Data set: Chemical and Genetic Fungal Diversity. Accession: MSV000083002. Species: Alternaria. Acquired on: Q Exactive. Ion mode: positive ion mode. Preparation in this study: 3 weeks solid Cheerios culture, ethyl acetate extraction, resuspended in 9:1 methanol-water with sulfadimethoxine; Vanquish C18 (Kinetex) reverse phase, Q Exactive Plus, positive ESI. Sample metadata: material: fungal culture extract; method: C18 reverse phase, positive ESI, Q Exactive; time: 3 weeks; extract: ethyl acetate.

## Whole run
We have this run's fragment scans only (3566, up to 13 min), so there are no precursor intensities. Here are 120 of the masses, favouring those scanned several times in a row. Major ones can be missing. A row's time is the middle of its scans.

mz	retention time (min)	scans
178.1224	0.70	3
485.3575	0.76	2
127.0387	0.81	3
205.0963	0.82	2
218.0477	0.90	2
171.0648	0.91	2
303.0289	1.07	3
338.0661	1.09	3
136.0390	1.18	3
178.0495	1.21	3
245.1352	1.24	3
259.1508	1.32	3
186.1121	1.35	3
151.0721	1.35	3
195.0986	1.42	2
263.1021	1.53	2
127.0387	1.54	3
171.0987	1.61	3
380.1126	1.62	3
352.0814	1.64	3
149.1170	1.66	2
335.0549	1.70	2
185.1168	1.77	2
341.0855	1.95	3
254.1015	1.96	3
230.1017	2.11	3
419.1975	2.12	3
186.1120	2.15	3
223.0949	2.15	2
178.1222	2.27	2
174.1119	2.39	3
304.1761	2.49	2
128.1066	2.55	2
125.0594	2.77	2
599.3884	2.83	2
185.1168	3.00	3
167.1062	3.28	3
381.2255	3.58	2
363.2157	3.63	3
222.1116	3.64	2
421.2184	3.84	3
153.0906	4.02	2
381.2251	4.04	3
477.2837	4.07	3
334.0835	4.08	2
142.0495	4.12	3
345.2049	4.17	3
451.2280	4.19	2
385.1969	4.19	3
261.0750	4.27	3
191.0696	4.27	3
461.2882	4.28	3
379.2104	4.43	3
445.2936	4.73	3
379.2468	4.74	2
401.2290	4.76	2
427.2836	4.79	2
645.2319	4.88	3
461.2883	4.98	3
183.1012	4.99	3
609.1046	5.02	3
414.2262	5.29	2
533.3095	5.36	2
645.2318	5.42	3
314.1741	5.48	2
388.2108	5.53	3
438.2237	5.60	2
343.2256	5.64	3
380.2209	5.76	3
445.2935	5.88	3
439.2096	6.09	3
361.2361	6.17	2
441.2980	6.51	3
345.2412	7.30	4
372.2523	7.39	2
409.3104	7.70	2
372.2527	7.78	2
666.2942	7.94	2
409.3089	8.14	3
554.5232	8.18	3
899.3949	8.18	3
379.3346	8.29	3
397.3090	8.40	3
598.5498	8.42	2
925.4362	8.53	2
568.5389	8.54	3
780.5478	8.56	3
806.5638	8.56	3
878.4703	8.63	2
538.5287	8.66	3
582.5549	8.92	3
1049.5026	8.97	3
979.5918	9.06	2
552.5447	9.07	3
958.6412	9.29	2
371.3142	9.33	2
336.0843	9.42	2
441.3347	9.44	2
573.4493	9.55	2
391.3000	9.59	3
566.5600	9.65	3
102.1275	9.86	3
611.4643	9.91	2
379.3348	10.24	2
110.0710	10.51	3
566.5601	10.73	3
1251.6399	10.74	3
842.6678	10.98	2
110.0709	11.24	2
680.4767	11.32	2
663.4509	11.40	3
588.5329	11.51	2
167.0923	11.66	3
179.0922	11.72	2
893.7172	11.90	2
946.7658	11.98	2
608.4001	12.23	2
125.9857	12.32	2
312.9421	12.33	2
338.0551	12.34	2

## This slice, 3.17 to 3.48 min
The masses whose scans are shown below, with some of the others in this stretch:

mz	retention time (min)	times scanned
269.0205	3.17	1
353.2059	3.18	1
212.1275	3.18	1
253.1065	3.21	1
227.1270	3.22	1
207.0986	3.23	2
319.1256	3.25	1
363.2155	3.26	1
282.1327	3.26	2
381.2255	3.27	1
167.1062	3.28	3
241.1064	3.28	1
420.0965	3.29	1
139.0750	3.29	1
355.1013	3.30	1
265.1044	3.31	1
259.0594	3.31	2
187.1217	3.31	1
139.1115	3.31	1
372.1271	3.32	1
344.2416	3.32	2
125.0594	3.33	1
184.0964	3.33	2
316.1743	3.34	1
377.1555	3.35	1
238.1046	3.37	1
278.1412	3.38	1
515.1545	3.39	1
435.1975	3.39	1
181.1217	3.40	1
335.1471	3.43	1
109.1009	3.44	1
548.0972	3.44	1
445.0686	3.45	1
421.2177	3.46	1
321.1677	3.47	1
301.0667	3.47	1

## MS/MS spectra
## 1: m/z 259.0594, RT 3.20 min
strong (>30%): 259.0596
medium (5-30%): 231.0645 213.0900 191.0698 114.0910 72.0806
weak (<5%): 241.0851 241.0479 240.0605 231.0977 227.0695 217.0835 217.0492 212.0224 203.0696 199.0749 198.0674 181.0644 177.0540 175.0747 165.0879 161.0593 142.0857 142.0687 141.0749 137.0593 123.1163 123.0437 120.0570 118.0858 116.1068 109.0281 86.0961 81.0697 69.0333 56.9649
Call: Assigned ions: 231.0645 C13H11O4+, 203.0696 C12H11O3+. Tentative composition C14H11O5+.

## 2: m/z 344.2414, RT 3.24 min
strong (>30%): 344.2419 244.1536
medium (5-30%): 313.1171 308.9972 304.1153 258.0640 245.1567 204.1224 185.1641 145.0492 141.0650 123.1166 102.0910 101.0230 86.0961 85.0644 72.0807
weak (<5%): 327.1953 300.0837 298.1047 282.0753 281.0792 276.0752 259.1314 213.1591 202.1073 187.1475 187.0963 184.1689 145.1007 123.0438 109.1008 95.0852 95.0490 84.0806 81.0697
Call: C18H34NO5+; most likely C18H33NO5 as [M+H]+. No structure assigned. Estimated probability 0.85. Class: Fatty Acyls. This scan alone may not settle the call.

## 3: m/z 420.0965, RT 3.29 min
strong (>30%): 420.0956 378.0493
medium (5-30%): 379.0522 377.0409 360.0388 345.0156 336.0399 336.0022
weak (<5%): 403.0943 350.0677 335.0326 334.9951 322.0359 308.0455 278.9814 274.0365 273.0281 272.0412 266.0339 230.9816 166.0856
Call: Reads as iron adduct ion (FeC18H24N2O6+). Estimated probability 0.83.

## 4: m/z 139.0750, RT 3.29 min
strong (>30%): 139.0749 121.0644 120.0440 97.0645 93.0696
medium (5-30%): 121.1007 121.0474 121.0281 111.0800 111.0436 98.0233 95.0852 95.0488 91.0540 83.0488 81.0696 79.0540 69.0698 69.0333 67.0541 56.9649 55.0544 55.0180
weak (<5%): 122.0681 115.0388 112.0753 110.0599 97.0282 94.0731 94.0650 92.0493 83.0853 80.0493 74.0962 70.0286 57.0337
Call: Fragment formulas: 121.0644 C8H9O+, 111.0800 C7H11O+, 97.0645 C6H9O+, 93.0696 C7H9+, 83.0488 C5H7O+, 81.0696 C6H9+. Ion formula C8H11O2+; adduct and structure open. Estimated probability 1.00.

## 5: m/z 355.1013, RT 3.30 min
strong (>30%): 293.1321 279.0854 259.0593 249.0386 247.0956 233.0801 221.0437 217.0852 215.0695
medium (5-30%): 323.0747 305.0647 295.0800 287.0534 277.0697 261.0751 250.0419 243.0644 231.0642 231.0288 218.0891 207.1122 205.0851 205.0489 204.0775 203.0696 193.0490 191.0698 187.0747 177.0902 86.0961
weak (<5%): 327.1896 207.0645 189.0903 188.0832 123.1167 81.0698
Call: Ion formula C16H19O9+; adduct and structure open. Estimated probability 0.98.

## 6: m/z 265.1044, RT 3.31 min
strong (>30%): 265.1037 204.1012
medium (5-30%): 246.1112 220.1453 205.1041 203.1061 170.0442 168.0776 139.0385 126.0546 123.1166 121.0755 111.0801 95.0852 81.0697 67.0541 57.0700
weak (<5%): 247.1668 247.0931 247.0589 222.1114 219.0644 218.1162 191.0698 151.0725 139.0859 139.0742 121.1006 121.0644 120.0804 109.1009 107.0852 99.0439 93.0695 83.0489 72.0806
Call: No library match. Formula: undetermined. Mass differences fit H2O to 247.0931. Fragments with one fitting formula: 126.0546 C6H8NO2+, 121.0755 C7H9N2+, 111.0801 C7H11O+, 95.0852 C7H11+, 81.0697 C6H9+.

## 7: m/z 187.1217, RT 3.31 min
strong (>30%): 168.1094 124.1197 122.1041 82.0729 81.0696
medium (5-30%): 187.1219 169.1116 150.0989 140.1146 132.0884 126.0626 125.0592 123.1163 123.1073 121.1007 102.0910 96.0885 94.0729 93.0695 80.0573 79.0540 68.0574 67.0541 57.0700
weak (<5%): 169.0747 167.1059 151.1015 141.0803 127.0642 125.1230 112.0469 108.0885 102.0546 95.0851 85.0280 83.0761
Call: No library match. Formula: undetermined. Fragments with one fitting formula: 123.1163 C9H15+, 93.0695 C7H9+, 81.0696 C6H9+, 79.0540 C6H7+, 67.0541 C5H7+.

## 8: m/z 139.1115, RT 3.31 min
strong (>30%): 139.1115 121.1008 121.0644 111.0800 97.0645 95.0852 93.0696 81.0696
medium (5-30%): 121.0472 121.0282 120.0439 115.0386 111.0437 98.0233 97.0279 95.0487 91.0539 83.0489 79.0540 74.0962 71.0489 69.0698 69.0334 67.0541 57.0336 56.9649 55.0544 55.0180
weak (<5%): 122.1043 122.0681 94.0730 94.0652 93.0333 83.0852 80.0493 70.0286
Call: Ion formula C9H15O+; adduct and structure open. Estimated probability 1.00.

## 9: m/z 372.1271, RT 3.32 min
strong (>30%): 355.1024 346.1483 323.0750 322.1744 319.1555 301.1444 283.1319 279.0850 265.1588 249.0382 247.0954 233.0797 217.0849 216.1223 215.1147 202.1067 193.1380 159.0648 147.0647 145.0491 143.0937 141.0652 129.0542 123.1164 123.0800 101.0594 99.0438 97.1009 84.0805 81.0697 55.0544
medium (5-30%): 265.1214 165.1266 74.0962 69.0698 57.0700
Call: Ion formula C16H22NO9+; adduct and structure open. This scan alone may not settle the call. Estimated probability 0.92.

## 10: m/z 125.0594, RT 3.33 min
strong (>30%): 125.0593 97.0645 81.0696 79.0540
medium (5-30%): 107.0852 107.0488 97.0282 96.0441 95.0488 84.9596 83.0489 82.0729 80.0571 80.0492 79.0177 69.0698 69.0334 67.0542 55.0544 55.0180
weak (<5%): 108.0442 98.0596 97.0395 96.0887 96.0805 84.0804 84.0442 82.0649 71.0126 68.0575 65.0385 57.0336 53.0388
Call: Peaks explained: 107.0488 C7H7O+, 97.0645 C6H9O+, 97.0282 C5H5O2+, 83.0489 C5H7O+, 81.0696 C6H9+, 79.0540 C6H7+. Ion formula C7H9O2+; adduct and structure open. Estimated probability 0.99.

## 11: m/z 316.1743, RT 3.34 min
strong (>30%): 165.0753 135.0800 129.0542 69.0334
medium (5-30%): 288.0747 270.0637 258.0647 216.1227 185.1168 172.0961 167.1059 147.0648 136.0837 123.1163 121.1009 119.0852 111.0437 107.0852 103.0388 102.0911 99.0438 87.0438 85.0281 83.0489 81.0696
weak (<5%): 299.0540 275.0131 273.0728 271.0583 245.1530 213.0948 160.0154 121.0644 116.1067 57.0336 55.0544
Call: Ion formula C15H26NO6+; adduct and structure open. Estimated probability 0.99.

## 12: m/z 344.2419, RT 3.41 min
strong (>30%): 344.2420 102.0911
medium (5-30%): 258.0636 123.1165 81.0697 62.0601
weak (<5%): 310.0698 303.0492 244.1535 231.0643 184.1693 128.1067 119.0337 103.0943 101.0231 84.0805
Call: C18H34NO5+; most likely C18H33NO5 as [M+H]+. No structure assigned. Estimated probability 0.96. Class: Fatty Acyls.
Ranked candidates for C18H33NO5 [M+H]+:
CCCOC(=O)CCC(=O)OC1CC(C)(C)N(CCO)C(C)(C)C1 (in silico), p=7%
CC(C)OC(=O)CCC(=O)OC1CC(C)(C)N(CCO)C(C)(C)C1 (in silico), p=4%
none of these, p=89%

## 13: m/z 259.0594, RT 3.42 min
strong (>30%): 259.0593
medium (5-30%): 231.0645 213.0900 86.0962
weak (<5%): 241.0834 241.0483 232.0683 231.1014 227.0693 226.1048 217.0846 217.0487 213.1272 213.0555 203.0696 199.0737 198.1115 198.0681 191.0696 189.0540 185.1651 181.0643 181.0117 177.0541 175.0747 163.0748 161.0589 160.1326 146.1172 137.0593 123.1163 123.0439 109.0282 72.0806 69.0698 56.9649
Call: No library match. Formula: undetermined. Mass differences fit H2O to 241.0483, CO to 231.0645, C6H6 to 181.0117. Fragments with one fitting formula: 109.0282 C6H5O2+, 72.0806 C4H10N+.

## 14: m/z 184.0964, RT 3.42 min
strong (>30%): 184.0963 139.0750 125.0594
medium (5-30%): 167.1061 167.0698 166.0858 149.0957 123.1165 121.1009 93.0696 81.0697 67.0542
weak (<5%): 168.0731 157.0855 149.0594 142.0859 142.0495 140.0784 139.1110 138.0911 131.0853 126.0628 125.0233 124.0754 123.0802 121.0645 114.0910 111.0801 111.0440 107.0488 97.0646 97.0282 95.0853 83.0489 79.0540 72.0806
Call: Fragment formulas: 139.0750 C8H11O2+, 125.0594 C7H9O2+, 81.0697 C6H9+. C9H14NO3+; most likely C9H13NO3 as [M+H]+. No structure assigned. Estimated probability 0.91.
Ranked candidates for C9H13NO3 [M+H]+:
3-Aipta, CC(=O)C1=C(O)C(C(C)C)NC1=O, p=19%
none of these, p=81%

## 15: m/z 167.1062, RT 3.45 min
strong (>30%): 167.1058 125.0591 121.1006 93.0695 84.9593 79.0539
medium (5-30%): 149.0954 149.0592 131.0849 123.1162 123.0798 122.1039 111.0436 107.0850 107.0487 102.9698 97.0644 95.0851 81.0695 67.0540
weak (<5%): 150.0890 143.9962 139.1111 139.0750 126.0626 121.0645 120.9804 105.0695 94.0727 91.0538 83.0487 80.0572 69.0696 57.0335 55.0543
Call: Assigned ions: 125.0591 C7H9O2+, 79.0539 C6H7+. Ion formula C10H15O2+; adduct and structure open. Estimated probability 1.00.

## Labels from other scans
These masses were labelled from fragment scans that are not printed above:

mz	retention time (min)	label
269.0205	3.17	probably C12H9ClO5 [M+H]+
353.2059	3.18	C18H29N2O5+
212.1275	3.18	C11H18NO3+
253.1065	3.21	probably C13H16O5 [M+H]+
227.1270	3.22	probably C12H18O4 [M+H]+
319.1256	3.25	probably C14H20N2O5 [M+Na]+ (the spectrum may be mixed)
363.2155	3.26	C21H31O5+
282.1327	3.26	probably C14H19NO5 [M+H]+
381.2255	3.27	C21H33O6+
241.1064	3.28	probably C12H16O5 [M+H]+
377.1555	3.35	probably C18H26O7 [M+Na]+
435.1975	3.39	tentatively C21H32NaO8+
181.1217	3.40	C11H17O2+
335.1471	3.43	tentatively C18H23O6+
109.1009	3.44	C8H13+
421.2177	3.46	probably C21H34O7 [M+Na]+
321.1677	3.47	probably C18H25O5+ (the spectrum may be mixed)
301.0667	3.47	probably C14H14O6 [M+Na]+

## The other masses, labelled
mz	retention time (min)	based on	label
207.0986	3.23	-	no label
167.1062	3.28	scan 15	C10H15O2+
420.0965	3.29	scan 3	probably an iron adduct ion
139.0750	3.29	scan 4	C8H11O2+
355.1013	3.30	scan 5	C16H19O9+
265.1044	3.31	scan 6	no label
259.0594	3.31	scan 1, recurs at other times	tentatively C14H11O5+ (perhaps background, or a peak's tail)
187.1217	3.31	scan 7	no label
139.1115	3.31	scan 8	C9H15O+
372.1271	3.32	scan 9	probably C16H22NO9+
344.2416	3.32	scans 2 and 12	probably C18H33NO5 [M+H]+
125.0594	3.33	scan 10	C7H9O2+
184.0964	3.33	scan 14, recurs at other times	probably C9H13NO3 [M+H]+ (perhaps background, or a peak's tail)
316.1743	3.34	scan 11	C15H26NO6+
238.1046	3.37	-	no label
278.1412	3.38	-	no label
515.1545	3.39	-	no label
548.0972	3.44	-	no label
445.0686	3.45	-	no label